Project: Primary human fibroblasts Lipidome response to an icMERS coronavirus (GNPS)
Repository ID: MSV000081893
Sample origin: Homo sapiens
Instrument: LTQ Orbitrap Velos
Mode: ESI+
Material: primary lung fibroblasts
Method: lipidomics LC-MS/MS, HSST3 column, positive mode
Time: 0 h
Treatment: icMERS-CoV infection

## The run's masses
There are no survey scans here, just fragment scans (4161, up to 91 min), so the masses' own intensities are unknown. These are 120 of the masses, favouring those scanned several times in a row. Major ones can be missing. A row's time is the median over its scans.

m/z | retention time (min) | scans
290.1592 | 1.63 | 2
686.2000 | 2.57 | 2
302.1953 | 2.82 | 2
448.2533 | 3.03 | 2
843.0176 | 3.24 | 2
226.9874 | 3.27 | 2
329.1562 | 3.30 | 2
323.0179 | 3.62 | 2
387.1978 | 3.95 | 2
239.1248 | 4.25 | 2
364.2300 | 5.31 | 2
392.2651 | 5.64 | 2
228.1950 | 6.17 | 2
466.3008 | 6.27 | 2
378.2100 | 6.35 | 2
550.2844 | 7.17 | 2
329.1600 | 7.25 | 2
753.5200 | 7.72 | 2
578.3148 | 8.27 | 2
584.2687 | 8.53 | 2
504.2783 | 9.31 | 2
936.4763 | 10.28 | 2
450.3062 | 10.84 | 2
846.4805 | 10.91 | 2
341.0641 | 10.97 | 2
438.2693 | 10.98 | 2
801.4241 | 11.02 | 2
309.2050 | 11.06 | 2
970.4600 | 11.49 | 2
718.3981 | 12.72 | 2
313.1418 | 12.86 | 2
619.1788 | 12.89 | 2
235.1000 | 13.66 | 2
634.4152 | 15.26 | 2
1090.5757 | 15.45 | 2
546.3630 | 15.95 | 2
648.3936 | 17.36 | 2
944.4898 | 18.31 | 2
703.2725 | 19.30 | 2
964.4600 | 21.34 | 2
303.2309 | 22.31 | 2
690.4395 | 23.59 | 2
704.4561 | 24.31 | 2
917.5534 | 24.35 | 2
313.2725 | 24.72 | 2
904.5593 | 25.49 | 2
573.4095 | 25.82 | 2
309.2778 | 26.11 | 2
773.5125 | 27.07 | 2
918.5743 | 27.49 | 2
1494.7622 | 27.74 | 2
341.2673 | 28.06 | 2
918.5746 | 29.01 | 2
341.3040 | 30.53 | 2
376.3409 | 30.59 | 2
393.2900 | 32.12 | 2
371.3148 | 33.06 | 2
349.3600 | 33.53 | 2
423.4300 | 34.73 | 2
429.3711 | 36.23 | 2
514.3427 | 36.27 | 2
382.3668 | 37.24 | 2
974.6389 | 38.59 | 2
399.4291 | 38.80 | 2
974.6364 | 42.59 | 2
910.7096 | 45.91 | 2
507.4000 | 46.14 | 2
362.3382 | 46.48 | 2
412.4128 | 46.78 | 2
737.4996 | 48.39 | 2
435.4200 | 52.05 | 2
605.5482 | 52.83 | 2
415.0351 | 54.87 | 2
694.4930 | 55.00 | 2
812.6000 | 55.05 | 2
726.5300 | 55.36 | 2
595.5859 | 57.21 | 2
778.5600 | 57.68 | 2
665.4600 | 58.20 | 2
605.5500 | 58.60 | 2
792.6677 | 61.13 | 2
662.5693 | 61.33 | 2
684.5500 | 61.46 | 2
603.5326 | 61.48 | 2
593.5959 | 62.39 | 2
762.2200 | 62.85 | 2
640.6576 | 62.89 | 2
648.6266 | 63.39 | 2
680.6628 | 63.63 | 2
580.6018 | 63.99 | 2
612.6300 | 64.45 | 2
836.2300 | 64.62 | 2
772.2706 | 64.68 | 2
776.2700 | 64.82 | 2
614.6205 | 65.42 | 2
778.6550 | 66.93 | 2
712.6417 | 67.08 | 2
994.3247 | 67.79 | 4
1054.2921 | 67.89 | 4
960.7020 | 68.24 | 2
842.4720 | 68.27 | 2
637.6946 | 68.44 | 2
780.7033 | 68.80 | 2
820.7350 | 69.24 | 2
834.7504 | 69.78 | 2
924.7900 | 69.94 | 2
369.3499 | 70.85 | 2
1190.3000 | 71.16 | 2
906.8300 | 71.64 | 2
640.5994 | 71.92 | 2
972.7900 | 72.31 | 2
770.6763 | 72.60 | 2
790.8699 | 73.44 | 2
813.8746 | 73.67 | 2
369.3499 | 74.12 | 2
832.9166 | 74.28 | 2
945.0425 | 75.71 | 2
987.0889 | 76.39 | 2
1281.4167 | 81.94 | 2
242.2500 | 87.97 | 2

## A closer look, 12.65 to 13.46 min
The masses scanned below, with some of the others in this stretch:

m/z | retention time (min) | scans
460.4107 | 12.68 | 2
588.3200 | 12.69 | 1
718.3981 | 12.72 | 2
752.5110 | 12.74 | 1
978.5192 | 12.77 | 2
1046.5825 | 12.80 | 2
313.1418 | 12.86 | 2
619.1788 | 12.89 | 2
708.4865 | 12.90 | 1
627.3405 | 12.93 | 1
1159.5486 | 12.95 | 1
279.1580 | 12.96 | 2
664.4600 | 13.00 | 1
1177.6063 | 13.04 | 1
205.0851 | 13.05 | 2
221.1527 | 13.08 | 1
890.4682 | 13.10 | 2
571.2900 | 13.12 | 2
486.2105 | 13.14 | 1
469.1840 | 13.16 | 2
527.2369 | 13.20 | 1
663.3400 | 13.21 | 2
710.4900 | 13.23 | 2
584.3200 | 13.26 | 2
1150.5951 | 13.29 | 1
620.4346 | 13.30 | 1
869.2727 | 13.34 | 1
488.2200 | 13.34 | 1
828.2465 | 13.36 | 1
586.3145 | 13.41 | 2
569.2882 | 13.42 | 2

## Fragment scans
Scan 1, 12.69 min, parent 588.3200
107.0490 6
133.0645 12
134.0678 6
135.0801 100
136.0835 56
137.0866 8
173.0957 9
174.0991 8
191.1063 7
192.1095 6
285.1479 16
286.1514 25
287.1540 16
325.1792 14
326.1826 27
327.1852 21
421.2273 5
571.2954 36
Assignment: Best ion formula, uncertain: C36H44NO6+. The selected precursor is its M+2 isotope peak.

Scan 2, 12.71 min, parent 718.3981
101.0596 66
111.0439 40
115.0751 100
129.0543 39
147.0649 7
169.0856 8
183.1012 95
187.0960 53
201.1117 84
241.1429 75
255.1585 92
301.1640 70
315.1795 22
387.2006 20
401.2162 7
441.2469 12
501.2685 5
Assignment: Best ion formula, uncertain: C35H60NO14+.
Ranked candidates for C35H56O14 [M+NH4]+: O=C1CCCCOC(=O)CCCCC(=O)OCCCCOC(=O)CCCCC(=O)OCCCCOC(=O)CCCCC(=O)OCCCCO1 (in silico) 0.09 | CCC1CC(=O)OC(CC)CC(=O)OC(CC)CC(=O)OC(CC)CC(=O)OC(CC)CC(=O)OC(CC)CC(=O)OC(CC)CC(=O)O1 0.05 | something else 0.86
Assigned peaks: 501.2685: C25H41O10+ | 441.2469: C23H37O8+ | 401.2162: C20H33O8+ | 387.2006: C19H31O8+ | 315.1795: C16H27O6+ | 301.1640: C15H25O6+ | 255.1585: C14H23O4+ | 241.1429: C13H21O4+ | 201.1117: C10H17O4+ | 187.0960: C9H15O4+ | 183.1012: C10H15O3+ | 169.0856: C9H13O3+ | 147.0649: C6H11O4+ | 129.0543: C6H9O3+ | 115.0751: C6H11O2+ | 111.0439: C6H7O2+ | 101.0596: C5H9O2+

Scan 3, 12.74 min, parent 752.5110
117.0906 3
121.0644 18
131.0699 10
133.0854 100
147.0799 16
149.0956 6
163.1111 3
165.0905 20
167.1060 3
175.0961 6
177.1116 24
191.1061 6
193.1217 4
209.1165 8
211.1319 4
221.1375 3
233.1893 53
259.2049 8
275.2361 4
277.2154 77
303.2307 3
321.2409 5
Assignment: Tentatively CC(C)(C)CC(C)(C)c1ccc(OCCOCCOCCOCCOCCOCCOCCOCCOCCOCCOCCOCCO)cc1 or a related isomer (C38H70O13, [M+NH4]+).
Ranked candidates for C38H70O13 [M+NH4]+: CC(C)(C)CC(C)(C)c1ccc(OCCOCCOCCOCCOCCOCCOCCOCCOCCOCCOCCOCCO)cc1 0.32 | CCCCCCCCc1ccc(OCCOCCOCCOCCOCCOCCOCCOCCOCCOCCOCCOCCO)cc1 0.17 | something else 0.51
Assigned peaks: 321.2409: C20H33O3+ | 277.2154: C18H29O2+ | 275.2361: C19H31O+ | 259.2049: C18H27O+ | 233.1893: C16H25O+ | 209.1165: C12H17O3+ | 191.1061: C12H15O2+ | 177.1116: C8H17O4+ | 175.0961: C8H15O4+ | 165.0905: C10H13O2+ | 149.0956: C10H13O+ | 147.0799: C10H11O+ | 133.0854: C6H13O3+ | 131.0699: C6H11O3+ | 121.0644: C8H9O+

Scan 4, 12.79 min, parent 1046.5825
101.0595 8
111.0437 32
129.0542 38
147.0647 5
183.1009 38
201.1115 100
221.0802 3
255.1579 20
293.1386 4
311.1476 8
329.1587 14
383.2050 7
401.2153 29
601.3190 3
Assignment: Likely formula C52H84O20 ([M+NH4]+, ion C52H88NO20+).
Assigned peaks: 401.2153: C20H33O8+ | 383.2050: C20H31O7+ | 329.1587: C16H25O7+ | 311.1476: C16H23O6+ | 255.1579: C14H23O4+ | 201.1115: C10H17O4+ | 183.1009: C10H15O3+ | 147.0647: C6H11O4+ | 129.0542: C6H9O3+ | 111.0437: C6H7O2+ | 101.0595: C5H9O2+

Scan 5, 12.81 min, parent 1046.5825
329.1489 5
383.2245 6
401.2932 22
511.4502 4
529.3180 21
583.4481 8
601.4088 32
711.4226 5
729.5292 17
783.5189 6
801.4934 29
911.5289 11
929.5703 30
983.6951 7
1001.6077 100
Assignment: Best ion formula, uncertain: C52H88NO20+. A better scan would help confirm this.

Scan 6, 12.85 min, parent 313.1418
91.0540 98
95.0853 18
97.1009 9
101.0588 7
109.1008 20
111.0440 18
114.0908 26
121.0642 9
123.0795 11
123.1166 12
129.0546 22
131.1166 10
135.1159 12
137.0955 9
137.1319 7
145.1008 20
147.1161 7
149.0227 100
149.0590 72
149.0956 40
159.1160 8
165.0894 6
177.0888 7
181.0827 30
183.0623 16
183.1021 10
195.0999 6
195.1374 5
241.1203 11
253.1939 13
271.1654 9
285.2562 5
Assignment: Tentatively Benzyl butyl phthalate, CCCCOC(=O)c1ccccc1C(=O)OCc1ccccc1 or a related isomer (C19H20O4, [M+H]+).
Ranked candidates for C19H20O4 [M+H]+: Benzyl butyl phthalate, CCCCOC(=O)c1ccccc1C(=O)OCc1ccccc1 0.41 | something else 0.59
Assigned peaks: 241.1203: C16H17O2+ loss of C3H4O2 | 195.0999: C11H15O3+ | 183.1021: C10H15O3+ | 159.1160: C12H15+ | 149.0956: C10H13O+ | 149.0590: C9H9O2+ | 149.0227: C8H5O3+ | 147.1161: C11H15+ | 145.1008: C11H13+ | 137.0955: C9H13O+ | 135.1159: C10H15+ | 129.0546: C6H9O3+ | 123.1166: C9H15+ | 123.0795: C8H11O+ | 121.0642: C8H9O+ | 111.0440: C6H7O2+ | 109.1008: C8H13+ | 101.0588: C5H9O2+ | 97.1009: C7H13+ | 95.0853: C7H11+ | 91.0540: C7H7+

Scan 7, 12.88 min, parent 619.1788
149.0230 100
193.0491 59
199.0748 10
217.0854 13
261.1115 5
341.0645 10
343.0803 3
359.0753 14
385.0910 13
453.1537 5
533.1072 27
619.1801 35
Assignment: Best ion formula, uncertain: C33H31O12+. Another ion of the same compound would help confirm this.
Assigned peaks: 619.1801: precursor | 533.1072: C28H21O11+ loss of C5H10O | 453.1537: C25H25O8+ | 385.0910: C20H17O8+ | 359.0753: C18H15O8+ | 341.0645: C18H13O7+ | 261.1115: C15H17O4+ | 217.0854: C13H13O3+ | 199.0748: C13H11O2+ | 193.0491: C10H9O4+ | 149.0230: C8H5O3+

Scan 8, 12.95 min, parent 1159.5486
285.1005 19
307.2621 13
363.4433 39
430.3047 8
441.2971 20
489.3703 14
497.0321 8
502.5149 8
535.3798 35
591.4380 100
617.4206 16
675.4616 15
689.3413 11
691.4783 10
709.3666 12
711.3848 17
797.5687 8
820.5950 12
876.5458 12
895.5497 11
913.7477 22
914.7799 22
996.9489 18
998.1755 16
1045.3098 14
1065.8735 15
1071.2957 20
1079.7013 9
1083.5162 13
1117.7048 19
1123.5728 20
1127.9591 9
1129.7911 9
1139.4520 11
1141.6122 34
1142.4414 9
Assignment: Best ion formula, uncertain: C72H80NaO12+. Another ion of the same compound would help confirm this.

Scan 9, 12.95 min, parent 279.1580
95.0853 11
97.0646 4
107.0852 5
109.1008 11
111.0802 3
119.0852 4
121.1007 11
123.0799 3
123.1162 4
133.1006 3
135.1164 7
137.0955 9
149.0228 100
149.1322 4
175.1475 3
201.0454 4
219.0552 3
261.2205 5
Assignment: Likely formula C16H22O4 ([M+H]+, ion C16H23O4+).
Ranked candidates for C16H22O4 [M+H]+: Dibutyl phthalate, CCCCOC(=O)c1ccccc1C(=O)OCCCC 0.28 | Diisobutyl phthalate, CC(C)COC(=O)c1ccccc1C(=O)OCC(C)C 0.14 | MEHP, CCCCC(CC)COC(=O)c1ccccc1C(=O)O 0.06 | di-sec-butyl phthalate, CCC(C)OC(=O)c1ccccc1C(=O)OC(C)CC 0.04 | Octyl hydrogen phthalate, CCCCCCCCOC(=O)c1ccccc1C(=O)O 0.04 | something else 0.44
Assigned peaks: 149.1322: C11H17+ | 149.0228: C8H5O3+ | 137.0955: C9H13O+ | 135.1164: C10H15+ | 123.1162: C9H15+ | 121.1007: C9H13+ | 119.0852: C9H11+ | 109.1008: C8H13+ | 107.0852: C8H11+ | 97.0646: C6H9O+ | 95.0853: C7H11+

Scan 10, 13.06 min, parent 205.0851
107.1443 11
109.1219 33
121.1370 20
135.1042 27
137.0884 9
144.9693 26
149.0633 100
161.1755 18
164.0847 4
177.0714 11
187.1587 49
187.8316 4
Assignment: Composition C12H13O3+; not identified further. A better scan would help confirm this. Some main peaks are unassigned, so the spectrum may be mixed.

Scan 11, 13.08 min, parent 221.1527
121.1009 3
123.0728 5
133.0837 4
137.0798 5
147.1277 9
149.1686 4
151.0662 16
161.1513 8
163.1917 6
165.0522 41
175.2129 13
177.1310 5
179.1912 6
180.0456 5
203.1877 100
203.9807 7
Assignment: Composition C14H21O2+; not identified further. A better scan would help confirm this. Some main peaks are unassigned, so the spectrum may be mixed.

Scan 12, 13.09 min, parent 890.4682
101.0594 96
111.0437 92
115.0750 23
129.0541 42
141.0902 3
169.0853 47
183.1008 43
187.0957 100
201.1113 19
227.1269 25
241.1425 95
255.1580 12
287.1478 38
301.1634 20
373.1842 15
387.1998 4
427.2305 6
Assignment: Best ion formula, uncertain: C43H72NO18+.
Assigned peaks: 427.2305: C22H35O8+ | 387.1998: C19H31O8+ | 373.1842: C18H29O8+ | 301.1634: C15H25O6+ | 287.1478: C14H23O6+ | 255.1580: C14H23O4+ | 241.1425: C13H21O4+ | 227.1269: C12H19O4+ | 201.1113: C10H17O4+ | 187.0957: C9H15O4+ | 183.1008: C10H15O3+ | 169.0853: C9H13O3+ | 129.0541: C6H9O3+ | 115.0750: C6H11O2+ | 111.0437: C6H7O2+ | 101.0594: C5H9O2+

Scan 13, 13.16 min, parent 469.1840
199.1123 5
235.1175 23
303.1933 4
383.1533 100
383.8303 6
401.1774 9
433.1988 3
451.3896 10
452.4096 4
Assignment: Best ion formula, uncertain: C26H29O8+. A better scan would help confirm this. Some main peaks are unassigned, so the spectrum may be mixed.

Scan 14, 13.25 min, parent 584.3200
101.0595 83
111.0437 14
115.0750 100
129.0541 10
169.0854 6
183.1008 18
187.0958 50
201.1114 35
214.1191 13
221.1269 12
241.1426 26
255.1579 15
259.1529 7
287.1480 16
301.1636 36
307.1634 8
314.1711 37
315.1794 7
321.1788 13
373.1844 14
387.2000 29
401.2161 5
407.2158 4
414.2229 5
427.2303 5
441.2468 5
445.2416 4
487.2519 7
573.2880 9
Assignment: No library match. Candidate ion formulas, none certain: C33H46NO8+ 0.51. If C33H46NO8+: peaks explained: 441.2468 C23H37O8+, 427.2303 C22H35O8+, 401.2161 C20H33O8+, 387.2000 C19H31O8+, 373.1844 C18H29O8+, 315.1794 C16H27O6+, 301.1636 C15H25O6+, 287.1480 C14H23O6+, 259.1529 C13H23O5+, 255.1579 C14H23O4+, 241.1426 C13H21O4+, 201.1114 C10H17O4+, 187.0958 C9H15O4+, 183.1008 C10H15O3+, 169.0854 C9H13O3+, 129.0541 C6H9O3+, 115.0750 C6H11O2+, 111.0437 C6H7O2+, 101.0595 C5H9O2+.

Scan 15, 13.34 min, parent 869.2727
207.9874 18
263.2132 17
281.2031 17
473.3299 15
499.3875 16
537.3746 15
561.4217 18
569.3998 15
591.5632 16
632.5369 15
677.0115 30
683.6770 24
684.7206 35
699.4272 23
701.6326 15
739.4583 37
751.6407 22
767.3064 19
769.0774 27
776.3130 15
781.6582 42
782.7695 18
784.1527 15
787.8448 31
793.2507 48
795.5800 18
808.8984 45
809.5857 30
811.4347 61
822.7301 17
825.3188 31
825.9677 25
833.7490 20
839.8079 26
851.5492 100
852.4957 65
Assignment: Best ion formula, uncertain: C45H45N2O16+. Another ion of the same compound would help confirm this. Some main peaks are unassigned, so the spectrum may be mixed.

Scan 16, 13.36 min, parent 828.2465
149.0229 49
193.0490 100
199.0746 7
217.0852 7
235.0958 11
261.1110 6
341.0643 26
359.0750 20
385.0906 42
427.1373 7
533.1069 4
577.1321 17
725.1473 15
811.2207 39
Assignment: Likely formula C43H38O16 ([M+NH4]+, ion C43H42NO16+).
Assigned peaks: 811.2207: C43H39O16+ loss of NH3 | 725.1473: C38H29O15+ | 577.1321: C30H25O12+ | 533.1069: C28H21O11+ | 427.1373: C23H23O8+ | 385.0906: C20H17O8+ | 359.0750: C18H15O8+ | 341.0643: C18H13O7+ | 261.1110: C15H17O4+ | 235.0958: C13H15O4+ | 217.0852: C13H13O3+ | 199.0746: C13H11O2+ | 193.0490: C10H9O4+ | 149.0229: C8H5O3+

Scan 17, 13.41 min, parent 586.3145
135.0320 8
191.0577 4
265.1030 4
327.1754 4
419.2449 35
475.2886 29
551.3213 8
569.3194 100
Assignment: Composition C36H44NO6+; not identified further. A better scan would help confirm this. Some main peaks are unassigned, so the spectrum may be mixed.

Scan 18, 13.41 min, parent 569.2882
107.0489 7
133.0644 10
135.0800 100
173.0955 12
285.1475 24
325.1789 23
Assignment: Tentatively CC(C)(c1ccc(O)cc1)c1ccc(OCC(O)COc2ccc(C(C)(C)c3ccc(OCC4CO4)cc3)cc2)cc1 or a related isomer (C36H40O6, [M+H]+).
Assigned peaks: 325.1789: C21H25O3+ | 285.1475: C18H21O3+ | 173.0955: C12H13O+ | 135.0800: C9H11O+ | 133.0644: C9H9O+ | 107.0489: C7H7O+

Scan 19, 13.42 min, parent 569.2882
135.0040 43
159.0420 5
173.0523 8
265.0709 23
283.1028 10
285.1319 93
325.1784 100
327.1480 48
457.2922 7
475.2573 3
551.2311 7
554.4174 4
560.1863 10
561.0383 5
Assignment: Likely formula C36H40O6 ([M+H]+, ion C36H41O6+). A better scan would help confirm this.
Ranked candidates for C36H40O6 [M+H]+: CC1(C)c2ccc(cc2)OCC(O)COc2ccc(cc2)C(C)(C)c2ccc(cc2)OCC(O)COc2ccc1cc2 0.22 | CC(C)(c1ccc(O)cc1)c1ccc(OCC(O)COc2ccc(C(C)(C)c3ccc(OCC4CO4)cc3)cc2)cc1 0.18 | something else 0.60
Assigned peaks: 325.1784: C21H25O3+ | 285.1319: C14H21O6+ | 265.0709: C13H13O6+

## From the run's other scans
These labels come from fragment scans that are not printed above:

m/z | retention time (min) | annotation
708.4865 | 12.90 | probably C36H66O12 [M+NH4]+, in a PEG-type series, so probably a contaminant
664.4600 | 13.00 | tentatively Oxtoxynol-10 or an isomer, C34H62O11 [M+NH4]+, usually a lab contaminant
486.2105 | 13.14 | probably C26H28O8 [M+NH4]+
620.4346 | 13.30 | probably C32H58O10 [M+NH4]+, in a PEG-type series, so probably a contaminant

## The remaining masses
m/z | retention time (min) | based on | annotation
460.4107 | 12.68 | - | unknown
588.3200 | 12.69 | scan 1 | perhaps an isotope peak of C36H44NO6+
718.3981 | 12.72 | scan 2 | tentatively C35H60NO14+
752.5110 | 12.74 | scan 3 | tentatively CC(C)(C)CC(C)(C)c1ccc(OCCOCCOCCOCCOCCOCCOCCOCCOCCOCCOCCOCCO)cc1 or an isomer, C38H70O13 [M+NH4]+, usually a lab contaminant
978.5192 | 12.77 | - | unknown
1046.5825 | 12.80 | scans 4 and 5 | probably C52H84O20 [M+NH4]+
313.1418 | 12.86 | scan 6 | tentatively Benzyl butyl phthalate or an isomer, C19H20O4 [M+H]+, usually a lab contaminant
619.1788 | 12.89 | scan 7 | tentatively C33H31O12+
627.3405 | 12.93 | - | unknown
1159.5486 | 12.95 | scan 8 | tentatively C72H80NaO12+
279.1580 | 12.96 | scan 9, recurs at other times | probably C16H22O4 [M+H]+ (perhaps background, or a peak's tail)
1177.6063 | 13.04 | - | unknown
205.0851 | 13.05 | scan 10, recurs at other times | probably C12H13O3+ (the spectrum may be mixed) (perhaps background, or a peak's tail)
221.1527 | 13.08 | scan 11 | probably C14H21O2+ (the spectrum may be mixed)
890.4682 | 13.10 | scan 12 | tentatively C43H72NO18+
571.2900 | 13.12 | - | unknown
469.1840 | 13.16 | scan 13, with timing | probably [M+H]+ of the molecule that gives 486.2105 (C26H28O8)
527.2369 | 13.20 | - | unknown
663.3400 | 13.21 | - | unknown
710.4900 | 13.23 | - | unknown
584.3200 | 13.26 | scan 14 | unknown
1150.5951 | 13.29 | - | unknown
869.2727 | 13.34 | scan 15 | tentatively C45H45N2O16+ (the spectrum may be mixed)
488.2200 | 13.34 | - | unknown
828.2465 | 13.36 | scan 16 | probably C43H38O16 [M+NH4]+
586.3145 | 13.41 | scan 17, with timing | probably [M+NH4]+ of the molecule that gives 569.2882 (C36H40O6), usually a lab contaminant
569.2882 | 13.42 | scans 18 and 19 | tentatively CC(C)(c1ccc(O)cc1)c1ccc(OCC(O)COc2ccc(C(C)(C)c3ccc(OCC4CO4)cc3)cc2)cc1 or an isomer, C36H40O6 [M+H]+, usually a lab contaminant

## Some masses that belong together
- At 13.14 min, 2 masses probably come from one molecule, C26H28O8: 486.2105 [M+NH4]+ and 469.1840 [M+H]+.
- At 13.42 min, 2 masses probably come from one molecule, tentatively CC(C)(c1ccc(O)cc1)c1ccc(OCC(O)COc2ccc(C(C)(C)c3ccc(OCC4CO4)cc3)cc2)cc1 or an isomer (C36H40O6), usually a lab contaminant: 569.2882 [M+H]+ and 586.3145 [M+NH4]+.